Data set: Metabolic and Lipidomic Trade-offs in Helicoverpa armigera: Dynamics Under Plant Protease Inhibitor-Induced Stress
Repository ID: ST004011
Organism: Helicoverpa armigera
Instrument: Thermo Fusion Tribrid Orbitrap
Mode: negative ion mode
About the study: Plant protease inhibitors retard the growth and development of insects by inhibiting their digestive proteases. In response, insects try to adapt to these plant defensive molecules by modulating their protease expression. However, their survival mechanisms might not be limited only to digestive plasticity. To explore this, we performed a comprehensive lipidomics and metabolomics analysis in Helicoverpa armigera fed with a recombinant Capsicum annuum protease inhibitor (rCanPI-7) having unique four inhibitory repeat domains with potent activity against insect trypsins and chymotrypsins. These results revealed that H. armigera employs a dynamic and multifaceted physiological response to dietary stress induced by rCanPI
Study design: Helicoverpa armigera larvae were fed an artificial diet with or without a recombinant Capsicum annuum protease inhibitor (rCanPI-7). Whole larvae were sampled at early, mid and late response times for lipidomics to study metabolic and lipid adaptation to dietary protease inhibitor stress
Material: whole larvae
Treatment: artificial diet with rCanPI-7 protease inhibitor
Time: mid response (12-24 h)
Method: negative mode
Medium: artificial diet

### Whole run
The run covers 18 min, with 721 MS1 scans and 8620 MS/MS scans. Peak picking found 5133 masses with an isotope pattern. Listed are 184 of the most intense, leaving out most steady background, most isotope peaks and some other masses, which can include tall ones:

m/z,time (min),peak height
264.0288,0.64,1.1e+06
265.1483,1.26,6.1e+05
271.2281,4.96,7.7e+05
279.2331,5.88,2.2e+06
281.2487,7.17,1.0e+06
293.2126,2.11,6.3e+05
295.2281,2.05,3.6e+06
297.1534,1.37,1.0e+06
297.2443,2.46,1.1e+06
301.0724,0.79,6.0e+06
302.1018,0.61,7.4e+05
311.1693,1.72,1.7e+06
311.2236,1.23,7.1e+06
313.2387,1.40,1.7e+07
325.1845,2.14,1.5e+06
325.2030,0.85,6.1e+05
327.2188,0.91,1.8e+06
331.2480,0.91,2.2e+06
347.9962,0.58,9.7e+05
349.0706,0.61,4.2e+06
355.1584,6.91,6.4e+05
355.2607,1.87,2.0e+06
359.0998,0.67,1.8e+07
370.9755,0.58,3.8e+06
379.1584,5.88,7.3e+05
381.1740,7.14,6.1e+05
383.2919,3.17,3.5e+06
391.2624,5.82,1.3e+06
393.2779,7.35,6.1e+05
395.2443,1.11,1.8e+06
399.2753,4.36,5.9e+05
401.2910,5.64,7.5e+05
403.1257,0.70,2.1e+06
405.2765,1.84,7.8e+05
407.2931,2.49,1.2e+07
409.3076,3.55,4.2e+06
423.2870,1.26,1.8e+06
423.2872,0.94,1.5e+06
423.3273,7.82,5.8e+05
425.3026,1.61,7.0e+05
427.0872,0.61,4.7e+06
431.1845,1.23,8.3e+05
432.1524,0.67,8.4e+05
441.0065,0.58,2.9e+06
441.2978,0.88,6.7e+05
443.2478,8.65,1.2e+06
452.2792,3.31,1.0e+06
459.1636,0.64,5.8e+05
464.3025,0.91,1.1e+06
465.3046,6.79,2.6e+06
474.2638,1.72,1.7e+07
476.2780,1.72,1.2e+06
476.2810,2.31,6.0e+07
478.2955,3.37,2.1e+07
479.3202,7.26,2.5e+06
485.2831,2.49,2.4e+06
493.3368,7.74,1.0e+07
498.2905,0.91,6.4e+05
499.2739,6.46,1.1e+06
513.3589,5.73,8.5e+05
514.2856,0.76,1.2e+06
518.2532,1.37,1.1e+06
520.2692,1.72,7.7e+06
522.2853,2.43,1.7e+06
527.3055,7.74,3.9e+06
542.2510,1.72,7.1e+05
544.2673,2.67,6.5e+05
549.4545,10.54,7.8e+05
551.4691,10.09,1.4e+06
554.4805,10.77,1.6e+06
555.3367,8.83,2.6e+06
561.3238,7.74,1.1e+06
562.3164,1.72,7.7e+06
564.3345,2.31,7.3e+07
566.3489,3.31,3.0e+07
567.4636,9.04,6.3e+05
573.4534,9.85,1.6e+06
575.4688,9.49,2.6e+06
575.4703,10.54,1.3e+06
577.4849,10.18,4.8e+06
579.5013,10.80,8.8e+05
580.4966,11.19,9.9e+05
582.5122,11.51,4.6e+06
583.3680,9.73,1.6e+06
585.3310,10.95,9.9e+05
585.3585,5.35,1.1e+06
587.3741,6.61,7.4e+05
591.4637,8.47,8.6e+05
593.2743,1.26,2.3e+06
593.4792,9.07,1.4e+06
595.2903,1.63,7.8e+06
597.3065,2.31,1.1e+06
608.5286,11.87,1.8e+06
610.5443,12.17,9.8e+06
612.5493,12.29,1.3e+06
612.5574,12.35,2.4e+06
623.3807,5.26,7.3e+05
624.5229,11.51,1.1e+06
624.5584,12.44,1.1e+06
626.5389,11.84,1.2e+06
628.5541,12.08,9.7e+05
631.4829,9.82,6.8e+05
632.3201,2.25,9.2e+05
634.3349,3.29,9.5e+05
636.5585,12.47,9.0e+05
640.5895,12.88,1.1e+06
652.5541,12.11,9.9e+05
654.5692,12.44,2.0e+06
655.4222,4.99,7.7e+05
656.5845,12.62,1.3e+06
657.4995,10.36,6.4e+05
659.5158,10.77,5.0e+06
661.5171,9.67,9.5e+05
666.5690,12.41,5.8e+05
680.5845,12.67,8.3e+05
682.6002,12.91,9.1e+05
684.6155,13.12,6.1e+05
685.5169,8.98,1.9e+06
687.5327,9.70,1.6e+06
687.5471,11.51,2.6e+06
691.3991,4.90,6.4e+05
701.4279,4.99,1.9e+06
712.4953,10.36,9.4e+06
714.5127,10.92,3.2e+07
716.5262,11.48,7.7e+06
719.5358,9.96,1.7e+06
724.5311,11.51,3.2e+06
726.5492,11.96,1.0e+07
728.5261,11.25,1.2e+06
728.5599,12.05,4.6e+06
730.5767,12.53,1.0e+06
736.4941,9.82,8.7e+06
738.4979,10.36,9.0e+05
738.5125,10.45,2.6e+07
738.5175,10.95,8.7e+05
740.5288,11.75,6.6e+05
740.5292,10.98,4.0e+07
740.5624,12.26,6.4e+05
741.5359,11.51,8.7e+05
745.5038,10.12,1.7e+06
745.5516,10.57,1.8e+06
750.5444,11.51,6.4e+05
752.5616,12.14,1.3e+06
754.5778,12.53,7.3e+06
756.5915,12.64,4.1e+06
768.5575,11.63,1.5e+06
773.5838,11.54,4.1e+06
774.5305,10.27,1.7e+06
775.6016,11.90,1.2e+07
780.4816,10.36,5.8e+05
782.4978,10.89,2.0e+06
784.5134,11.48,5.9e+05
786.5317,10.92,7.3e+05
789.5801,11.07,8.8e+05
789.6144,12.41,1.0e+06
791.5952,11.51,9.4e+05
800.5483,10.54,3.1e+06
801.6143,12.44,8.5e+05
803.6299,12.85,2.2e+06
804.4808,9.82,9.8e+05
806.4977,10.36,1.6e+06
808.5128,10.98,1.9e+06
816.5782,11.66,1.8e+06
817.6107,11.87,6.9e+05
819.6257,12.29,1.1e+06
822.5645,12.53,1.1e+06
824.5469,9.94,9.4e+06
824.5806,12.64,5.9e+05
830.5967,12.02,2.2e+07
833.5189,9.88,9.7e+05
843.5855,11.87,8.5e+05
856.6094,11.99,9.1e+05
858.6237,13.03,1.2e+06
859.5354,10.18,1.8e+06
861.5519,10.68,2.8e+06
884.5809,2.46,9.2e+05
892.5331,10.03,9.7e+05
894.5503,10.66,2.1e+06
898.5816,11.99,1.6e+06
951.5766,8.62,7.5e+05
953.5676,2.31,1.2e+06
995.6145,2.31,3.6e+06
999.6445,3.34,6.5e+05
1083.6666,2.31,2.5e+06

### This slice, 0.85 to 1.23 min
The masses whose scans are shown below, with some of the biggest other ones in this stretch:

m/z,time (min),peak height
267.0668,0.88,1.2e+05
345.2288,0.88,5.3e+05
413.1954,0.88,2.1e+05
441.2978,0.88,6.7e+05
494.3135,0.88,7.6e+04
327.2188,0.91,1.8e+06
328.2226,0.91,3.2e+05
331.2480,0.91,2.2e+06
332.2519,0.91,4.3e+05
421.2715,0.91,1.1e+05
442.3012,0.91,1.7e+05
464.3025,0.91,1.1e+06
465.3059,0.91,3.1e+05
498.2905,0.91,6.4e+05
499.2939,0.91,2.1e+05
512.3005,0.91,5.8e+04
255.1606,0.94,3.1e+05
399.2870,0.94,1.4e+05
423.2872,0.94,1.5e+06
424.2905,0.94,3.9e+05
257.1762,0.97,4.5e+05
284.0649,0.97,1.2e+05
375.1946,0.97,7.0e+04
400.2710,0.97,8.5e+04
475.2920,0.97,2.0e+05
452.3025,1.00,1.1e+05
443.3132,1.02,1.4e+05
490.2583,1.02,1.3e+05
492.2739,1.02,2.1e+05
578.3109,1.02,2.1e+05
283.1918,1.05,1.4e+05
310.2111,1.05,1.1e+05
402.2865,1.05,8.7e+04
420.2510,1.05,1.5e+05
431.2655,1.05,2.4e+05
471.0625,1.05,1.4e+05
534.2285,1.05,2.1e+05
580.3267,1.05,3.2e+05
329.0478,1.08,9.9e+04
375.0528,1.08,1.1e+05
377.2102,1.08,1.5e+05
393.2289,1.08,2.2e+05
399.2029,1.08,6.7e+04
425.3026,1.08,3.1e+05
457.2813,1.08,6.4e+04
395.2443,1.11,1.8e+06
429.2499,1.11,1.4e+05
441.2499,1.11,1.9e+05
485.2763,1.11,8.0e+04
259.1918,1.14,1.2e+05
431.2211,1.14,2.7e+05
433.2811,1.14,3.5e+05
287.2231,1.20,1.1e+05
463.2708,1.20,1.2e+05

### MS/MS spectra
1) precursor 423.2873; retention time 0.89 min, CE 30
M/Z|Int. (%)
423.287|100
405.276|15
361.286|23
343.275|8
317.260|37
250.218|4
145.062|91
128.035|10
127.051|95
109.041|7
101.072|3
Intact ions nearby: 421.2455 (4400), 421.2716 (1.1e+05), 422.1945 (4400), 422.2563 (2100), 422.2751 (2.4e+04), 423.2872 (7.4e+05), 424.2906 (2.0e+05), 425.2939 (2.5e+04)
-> C23H39N2O5-; most likely C23H40N2O5 as [M-H]-. No structure assigned. Class: Carboxylic acids and derivatives.
Peak assignments:
109.041 C5H5N2O-
127.051 C5H7N2O2-
128.035 C5H6NO3-
145.062 C5H9N2O3-
250.218 C16H28NO-
317.260 C20H33N2O-
343.275 C22H35N2O- (loss of CH4O4)
361.286 C22H37N2O2- (loss of CH2O3)
405.276 C23H37N2O4- (loss of H2O)
423.287 C23H39N2O5- precursor

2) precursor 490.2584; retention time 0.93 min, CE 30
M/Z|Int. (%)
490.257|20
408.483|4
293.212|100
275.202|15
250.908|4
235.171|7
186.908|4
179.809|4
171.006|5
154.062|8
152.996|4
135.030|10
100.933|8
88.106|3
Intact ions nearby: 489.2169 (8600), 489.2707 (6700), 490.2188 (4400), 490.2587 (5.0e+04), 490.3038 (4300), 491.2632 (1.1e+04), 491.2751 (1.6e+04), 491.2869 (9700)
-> Composition C23H41NO8P-; not identified further. Class: Glycerophospholipids.
Peak assignments:
135.030 C4H7O5-
152.996 C3H6O5P-
171.006 C3H8O6P-
235.171 C15H23O2-
275.202 C18H27O2-
293.212 C18H29O3-
490.257 C23H41NO8P- precursor

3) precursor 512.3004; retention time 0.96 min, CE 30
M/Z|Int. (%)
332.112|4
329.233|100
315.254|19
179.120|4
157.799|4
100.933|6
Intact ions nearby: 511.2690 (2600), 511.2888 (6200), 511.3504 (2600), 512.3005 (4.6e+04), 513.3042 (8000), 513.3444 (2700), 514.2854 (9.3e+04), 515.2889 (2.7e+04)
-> Tentatively the lipid LPC 13:0 (C21H44NO7P, [M+CH3COO]-).
Peak assignments:
315.254 C18H35O4-
329.233 C18H33O5-
332.112 C10H23NO9P-

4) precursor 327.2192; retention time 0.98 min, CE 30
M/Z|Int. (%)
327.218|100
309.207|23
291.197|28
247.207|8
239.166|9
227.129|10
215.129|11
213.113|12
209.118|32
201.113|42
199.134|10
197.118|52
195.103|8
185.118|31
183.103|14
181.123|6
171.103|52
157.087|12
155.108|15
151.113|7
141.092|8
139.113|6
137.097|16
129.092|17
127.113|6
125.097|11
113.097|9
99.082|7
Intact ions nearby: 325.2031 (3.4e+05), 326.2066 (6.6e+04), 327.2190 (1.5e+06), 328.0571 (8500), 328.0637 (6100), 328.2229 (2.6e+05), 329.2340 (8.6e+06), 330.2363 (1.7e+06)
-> Composition C18H31O5-; not identified further.
Peak assignments:
99.082 C6H11O-
113.097 C7H13O-
125.097 C8H13O-
127.113 C8H15O-
129.092 C7H13O2-
137.097 C9H13O-
139.113 C9H15O-
141.092 C8H13O2-
151.113 C10H15O-
155.108 C9H15O2-
157.087 C8H13O3-
171.103 C9H15O3-
181.123 C11H17O2-
183.103 C10H15O3-
185.118 C10H17O3-
195.103 C11H15O3-
197.118 C11H17O3-
199.134 C11H19O3-
201.113 C10H17O4-
209.118 C12H17O3-
213.113 C11H17O4-
215.129 C11H19O4-
227.129 C12H19O4-
239.166 C14H23O3- (loss of C4H8O2)
247.207 C17H27O- (loss of CH4O4)
291.197 C18H27O3- (loss of 2 H2O)
309.207 C18H29O4- (loss of H2O)
327.218 C18H31O5- precursor

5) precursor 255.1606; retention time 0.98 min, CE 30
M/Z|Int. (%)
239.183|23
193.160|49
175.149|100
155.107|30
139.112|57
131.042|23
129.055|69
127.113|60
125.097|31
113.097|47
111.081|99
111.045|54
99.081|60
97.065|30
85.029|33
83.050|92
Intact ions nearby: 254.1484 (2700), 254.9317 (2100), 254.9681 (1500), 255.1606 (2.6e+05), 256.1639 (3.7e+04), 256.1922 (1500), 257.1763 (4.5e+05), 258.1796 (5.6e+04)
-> C14H23O4-; most likely C14H24O4 as [M-H]-. No structure assigned.
Peak assignments:
83.050 C5H7O-
85.029 C4H5O2-
97.065 C6H9O-
99.081 C6H11O-
111.045 C6H7O2-
111.081 C7H11O-
113.097 C7H13O-
125.097 C8H13O-
127.113 C8H15O-
129.055 C6H9O3-
139.112 C9H15O-
155.107 C9H15O2-
175.149 C13H19- (loss of CH4O4)
193.160 C13H21O- (loss of CH2O3)

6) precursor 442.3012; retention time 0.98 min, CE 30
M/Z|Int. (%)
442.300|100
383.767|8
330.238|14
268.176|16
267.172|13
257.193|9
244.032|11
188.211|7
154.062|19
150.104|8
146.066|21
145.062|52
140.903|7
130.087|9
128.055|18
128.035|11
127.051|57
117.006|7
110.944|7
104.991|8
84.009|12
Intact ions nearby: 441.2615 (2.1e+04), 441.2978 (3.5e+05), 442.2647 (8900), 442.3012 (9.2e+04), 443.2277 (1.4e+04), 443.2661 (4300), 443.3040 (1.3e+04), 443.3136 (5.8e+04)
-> C23H41N2O6-; most likely C23H42N2O6 as [M-H]-. No structure assigned. The selected precursor is its M+1 isotope peak.

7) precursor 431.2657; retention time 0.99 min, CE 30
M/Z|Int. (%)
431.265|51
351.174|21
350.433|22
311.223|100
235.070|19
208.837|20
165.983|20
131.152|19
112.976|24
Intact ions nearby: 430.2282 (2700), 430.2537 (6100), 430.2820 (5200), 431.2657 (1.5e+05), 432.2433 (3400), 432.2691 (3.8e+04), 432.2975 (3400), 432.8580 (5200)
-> Best ion formula, uncertain: C22H39O8-.

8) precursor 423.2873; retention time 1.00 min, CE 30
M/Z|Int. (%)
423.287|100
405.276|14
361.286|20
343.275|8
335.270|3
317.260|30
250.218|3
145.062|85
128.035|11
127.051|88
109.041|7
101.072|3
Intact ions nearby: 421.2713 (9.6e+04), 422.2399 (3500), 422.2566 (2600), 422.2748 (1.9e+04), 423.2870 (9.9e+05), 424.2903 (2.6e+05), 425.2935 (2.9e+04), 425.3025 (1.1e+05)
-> Composition C23H39N2O5-; not identified further. Class: Carboxylic acids and derivatives.
Peak assignments:
109.041 C5H5N2O-
127.051 C5H7N2O2-
128.035 C5H6NO3-
145.062 C5H9N2O3-
317.260 C20H33N2O-
343.275 C22H35N2O- (loss of CH4O4)
361.286 C22H37N2O2- (loss of CH2O3)
405.276 C23H37N2O4- (loss of H2O)
423.287 C23H39N2O5- precursor

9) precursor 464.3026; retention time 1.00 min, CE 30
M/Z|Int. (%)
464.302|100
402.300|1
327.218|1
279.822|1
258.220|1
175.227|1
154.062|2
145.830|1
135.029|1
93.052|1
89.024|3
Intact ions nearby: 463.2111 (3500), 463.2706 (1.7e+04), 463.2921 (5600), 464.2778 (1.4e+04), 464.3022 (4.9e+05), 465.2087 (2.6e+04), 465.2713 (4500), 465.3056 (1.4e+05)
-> Tentatively glycocholic acid, CC(CCC(=O)NCC(=O)O)C1CCC2C3C(O)CC4CC(O)CCC4(C)C3CC(O)C12C or a related isomer (C26H43NO6, [M-H]-).
Possible structures for C26H43NO6 [M-H]- (probability):
glycocholic acid, CC(CCC(=O)NCC(=O)O)C1CCC2C3C(O)CC4CC(O)CCC4(C)C3CC(O)C12C 0.16
glycohyocholic acid, CC(CCC(=O)NCC(=O)O)C1CCC2C3C(O)C(O)C4CC(O)CCC4(C)C3CCC12C 0.06
none of these 0.78
Peak assignments:
89.024 C3H5O3-
135.029 C4H7O5-
327.218 C18H31O5-
402.300 C25H40NO3- (loss of CH2O3)
464.302 C26H42NO6- precursor

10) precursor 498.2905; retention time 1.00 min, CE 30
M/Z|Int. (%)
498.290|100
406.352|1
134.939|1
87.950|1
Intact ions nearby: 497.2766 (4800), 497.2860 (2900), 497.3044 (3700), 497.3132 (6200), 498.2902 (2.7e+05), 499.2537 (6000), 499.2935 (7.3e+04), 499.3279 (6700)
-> Best ion formula, uncertain: C26H44NO6S-.

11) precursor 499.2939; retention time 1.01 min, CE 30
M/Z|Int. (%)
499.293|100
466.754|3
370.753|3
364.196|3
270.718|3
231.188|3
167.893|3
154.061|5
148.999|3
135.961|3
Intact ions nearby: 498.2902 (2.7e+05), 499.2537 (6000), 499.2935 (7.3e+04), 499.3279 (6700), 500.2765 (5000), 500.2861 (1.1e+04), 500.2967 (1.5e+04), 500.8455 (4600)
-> Best ion formula, uncertain: C26H44NO6S-. The selected precursor is its M+1 isotope peak.

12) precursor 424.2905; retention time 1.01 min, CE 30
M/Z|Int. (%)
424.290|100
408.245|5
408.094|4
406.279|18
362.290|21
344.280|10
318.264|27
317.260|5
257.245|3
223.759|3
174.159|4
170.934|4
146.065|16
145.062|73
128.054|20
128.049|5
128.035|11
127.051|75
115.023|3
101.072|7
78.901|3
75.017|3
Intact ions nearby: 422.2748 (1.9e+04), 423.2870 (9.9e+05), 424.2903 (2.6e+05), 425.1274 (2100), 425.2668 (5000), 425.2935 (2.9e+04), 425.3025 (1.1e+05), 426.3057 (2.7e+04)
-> C23H39N2O5-; most likely C23H40N2O5 as [M-H]-. No structure assigned. The selected precursor is its M+1 isotope peak.

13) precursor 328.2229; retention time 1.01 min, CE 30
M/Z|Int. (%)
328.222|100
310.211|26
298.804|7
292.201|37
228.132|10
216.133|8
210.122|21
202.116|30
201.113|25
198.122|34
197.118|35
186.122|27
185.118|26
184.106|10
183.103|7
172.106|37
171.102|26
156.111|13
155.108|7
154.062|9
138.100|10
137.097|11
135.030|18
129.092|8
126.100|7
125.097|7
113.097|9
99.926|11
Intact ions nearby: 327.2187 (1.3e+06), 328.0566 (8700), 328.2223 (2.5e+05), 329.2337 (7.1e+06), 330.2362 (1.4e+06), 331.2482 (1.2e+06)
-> Best ion formula, uncertain: C18H31O5-. The selected precursor is its M+1 isotope peak.

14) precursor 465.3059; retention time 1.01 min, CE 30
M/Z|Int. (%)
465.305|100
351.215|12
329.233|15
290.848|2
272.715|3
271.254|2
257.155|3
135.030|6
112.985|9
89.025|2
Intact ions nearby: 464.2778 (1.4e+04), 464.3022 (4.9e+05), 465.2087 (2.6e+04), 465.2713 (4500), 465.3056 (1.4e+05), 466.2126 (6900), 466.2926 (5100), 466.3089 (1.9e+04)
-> Best ion formula, uncertain: C26H42NO6-. The selected precursor is its M+1 isotope peak.

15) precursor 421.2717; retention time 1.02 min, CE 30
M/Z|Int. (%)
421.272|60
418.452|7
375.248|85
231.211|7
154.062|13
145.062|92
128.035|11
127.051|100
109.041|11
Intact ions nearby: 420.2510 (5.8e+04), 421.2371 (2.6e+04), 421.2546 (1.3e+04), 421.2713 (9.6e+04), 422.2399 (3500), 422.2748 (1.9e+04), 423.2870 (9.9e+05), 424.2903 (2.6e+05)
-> C23H37N2O5-; most likely C23H38N2O5 as [M-H]-. No structure assigned. Class: Carboxylic acids and derivatives.
Peak assignments:
109.041 C5H5N2O-
127.051 C5H7N2O2-
128.035 C5H6NO3-
145.062 C5H9N2O3-
231.211 C17H27-
421.272 C23H37N2O5- precursor

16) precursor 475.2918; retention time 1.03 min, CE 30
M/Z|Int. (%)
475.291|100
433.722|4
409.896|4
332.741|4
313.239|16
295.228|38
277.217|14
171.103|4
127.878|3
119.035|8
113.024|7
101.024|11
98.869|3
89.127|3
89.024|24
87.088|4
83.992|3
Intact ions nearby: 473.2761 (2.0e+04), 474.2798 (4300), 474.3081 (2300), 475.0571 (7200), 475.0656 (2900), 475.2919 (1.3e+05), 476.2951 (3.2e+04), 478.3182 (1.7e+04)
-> C24H43O9-; most likely C24H44O9 as [M-H]-. No structure assigned. Class: Fatty Acyls.
Possible structures for C24H44O9 [M-H]- (probability):
CCCCCC=CCC(OC1OC(CO)C(O)C(O)C1O)C(O)CCCCCCCC(=O)O (in silico) 0.07
CCCCCC=CCC(O)C(CCCCCCCC(=O)O)OC1OC(CO)C(O)C(O)C1O (in silico) 0.03
none of these 0.90
Peak assignments:
89.024 C3H5O3-
101.024 C4H5O3-
113.024 C5H5O3-
119.035 C4H7O4-
171.103 C9H15O3-
277.217 C18H29O2-
295.228 C18H31O3-
313.239 C18H33O4-
475.291 C24H43O9- precursor

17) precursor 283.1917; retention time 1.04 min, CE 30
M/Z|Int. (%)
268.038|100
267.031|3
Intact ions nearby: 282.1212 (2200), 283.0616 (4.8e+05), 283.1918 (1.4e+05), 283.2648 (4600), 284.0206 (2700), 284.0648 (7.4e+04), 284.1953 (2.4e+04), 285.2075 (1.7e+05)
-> Composition C16H27O4-; not identified further. A better scan would help confirm this. Much of the strong signal is not assigned to this ion. The spectrum may be mixed.

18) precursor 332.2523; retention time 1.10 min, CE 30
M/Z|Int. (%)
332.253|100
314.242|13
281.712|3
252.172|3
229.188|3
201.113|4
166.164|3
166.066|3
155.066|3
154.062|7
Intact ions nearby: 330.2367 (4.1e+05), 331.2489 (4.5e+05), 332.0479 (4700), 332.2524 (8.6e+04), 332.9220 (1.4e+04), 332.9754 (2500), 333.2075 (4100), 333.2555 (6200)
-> Composition C18H35O5-; not identified further. The selected precursor is its M+1 isotope peak.

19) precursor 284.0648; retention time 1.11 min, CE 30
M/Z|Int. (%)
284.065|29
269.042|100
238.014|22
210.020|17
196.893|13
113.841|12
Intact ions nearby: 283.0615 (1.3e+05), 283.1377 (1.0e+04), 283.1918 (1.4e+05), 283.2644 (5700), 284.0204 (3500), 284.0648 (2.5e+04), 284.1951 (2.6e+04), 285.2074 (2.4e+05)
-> Composition C16H11O5-; not identified further. The selected precursor is its M+1 isotope peak. The spectrum may be mixed.

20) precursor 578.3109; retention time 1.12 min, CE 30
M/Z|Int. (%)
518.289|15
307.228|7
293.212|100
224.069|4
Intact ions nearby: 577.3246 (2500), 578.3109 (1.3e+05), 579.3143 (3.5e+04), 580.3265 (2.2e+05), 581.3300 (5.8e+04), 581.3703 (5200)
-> Tentatively the lipid LPC 18:3;O (C26H48NO8P, [M+HCOO]-).
Peak assignments:
224.069 C7H15NO5P-
293.212 C18H29O3-
307.228 C19H31O3-
518.289 C25H45NO8P- (loss of C2H4O2)

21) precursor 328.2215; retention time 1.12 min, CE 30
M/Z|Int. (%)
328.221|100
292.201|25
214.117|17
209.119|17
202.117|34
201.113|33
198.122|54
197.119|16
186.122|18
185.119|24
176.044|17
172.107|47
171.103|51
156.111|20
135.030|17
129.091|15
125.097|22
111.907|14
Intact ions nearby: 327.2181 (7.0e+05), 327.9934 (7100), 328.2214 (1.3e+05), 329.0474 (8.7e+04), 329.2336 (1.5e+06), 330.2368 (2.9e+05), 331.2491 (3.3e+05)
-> Composition C18H31O5-; not identified further. The selected precursor is its M+1 isotope peak.

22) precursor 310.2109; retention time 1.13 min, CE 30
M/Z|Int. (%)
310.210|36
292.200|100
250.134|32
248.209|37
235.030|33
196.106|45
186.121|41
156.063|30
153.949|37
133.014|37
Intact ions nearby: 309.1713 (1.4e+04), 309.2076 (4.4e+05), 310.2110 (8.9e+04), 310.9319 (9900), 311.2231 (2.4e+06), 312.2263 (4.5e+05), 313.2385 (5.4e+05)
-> Composition C18H29O4-; not identified further. The selected precursor is its M+1 isotope peak.

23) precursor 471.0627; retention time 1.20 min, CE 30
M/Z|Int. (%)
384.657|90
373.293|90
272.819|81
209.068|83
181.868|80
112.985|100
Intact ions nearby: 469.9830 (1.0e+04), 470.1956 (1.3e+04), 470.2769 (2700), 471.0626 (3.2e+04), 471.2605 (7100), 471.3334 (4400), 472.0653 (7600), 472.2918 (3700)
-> Reads as inorganic or metal-containing ion.

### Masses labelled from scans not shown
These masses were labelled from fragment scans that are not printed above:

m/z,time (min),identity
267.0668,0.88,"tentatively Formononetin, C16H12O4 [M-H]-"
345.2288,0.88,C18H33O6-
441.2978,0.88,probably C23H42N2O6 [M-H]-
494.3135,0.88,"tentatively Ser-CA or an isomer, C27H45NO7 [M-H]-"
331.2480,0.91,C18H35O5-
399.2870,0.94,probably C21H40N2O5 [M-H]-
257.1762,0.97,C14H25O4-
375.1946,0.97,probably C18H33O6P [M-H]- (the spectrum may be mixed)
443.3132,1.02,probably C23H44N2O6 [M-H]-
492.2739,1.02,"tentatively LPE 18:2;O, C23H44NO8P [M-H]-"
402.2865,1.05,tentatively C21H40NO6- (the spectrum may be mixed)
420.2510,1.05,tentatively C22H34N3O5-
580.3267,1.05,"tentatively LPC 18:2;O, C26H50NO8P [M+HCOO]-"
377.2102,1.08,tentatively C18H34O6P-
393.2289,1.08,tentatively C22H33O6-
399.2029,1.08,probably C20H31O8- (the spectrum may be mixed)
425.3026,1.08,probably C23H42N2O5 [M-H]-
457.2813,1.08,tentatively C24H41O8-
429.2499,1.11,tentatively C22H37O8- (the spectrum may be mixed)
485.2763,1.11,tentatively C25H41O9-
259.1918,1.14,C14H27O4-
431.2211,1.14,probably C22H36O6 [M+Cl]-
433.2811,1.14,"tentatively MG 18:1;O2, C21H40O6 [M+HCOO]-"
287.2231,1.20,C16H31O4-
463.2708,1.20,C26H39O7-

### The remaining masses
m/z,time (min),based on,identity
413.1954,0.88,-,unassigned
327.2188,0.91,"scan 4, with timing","C18H31O5-, probably an in-source fragment of the molecule that gives 464.3025 (tentatively glycocholic acid or an isomer)"
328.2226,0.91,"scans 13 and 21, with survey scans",probably an isotope peak of 327.2188
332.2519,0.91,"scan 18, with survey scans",probably an isotope peak of 331.2480
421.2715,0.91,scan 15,probably C23H38N2O5 [M-H]-
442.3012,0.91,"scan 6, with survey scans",probably an isotope peak of 441.2978
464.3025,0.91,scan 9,"tentatively glycocholic acid or an isomer, C26H43NO6 [M-H]-"
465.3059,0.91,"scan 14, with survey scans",probably an isotope peak of 464.3025
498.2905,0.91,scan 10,tentatively C26H44NO6S-
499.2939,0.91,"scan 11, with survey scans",probably an isotope peak of 498.2905
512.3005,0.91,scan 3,"tentatively LPC 13:0, C21H44NO7P [M+CH3COO]-, often an added standard"
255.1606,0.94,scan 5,probably C14H24O4 [M-H]-
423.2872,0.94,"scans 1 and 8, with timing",probably [M-H-H2O]- of the molecule that gives 441.2978 (C23H42N2O6)
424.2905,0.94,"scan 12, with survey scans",probably an isotope peak of 423.2872
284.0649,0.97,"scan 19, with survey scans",probably an isotope peak of 283.0616
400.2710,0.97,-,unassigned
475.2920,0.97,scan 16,probably C24H44O9 [M-H]-
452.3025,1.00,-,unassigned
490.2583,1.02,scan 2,C23H41NO8P-
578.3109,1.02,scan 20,"tentatively LPC 18:3;O, C26H48NO8P [M+HCOO]-"
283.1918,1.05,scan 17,probably C16H27O4- (the spectrum may be mixed)
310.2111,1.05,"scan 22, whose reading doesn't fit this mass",unassigned
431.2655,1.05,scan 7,tentatively C22H39O8-
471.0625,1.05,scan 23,probably an inorganic or metal-containing ion
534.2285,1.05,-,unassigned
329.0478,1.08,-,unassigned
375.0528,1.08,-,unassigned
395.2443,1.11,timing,probably [M-H]- of the molecule that gives 431.2211 (C22H36O6)
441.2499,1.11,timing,probably [M+HCOO]- of the molecule that gives 431.2211 (C22H36O6)

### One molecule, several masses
- At 0.88 min, 2 masses probably come from one molecule, C23H42N2O6: 441.2978 [M-H]- and 423.2872 [M-H-H2O]-.
- At 0.91 min, 2 masses probably come from one molecule, tentatively glycocholic acid or an isomer (C26H43NO6): 464.3025 [M-H]- and 327.2188 fragment.
- At 1.14 min, 3 masses probably come from one molecule, C22H36O6: 431.2211 [M+Cl]-, 395.2443 [M-H]- and 441.2499 [M+HCOO]-.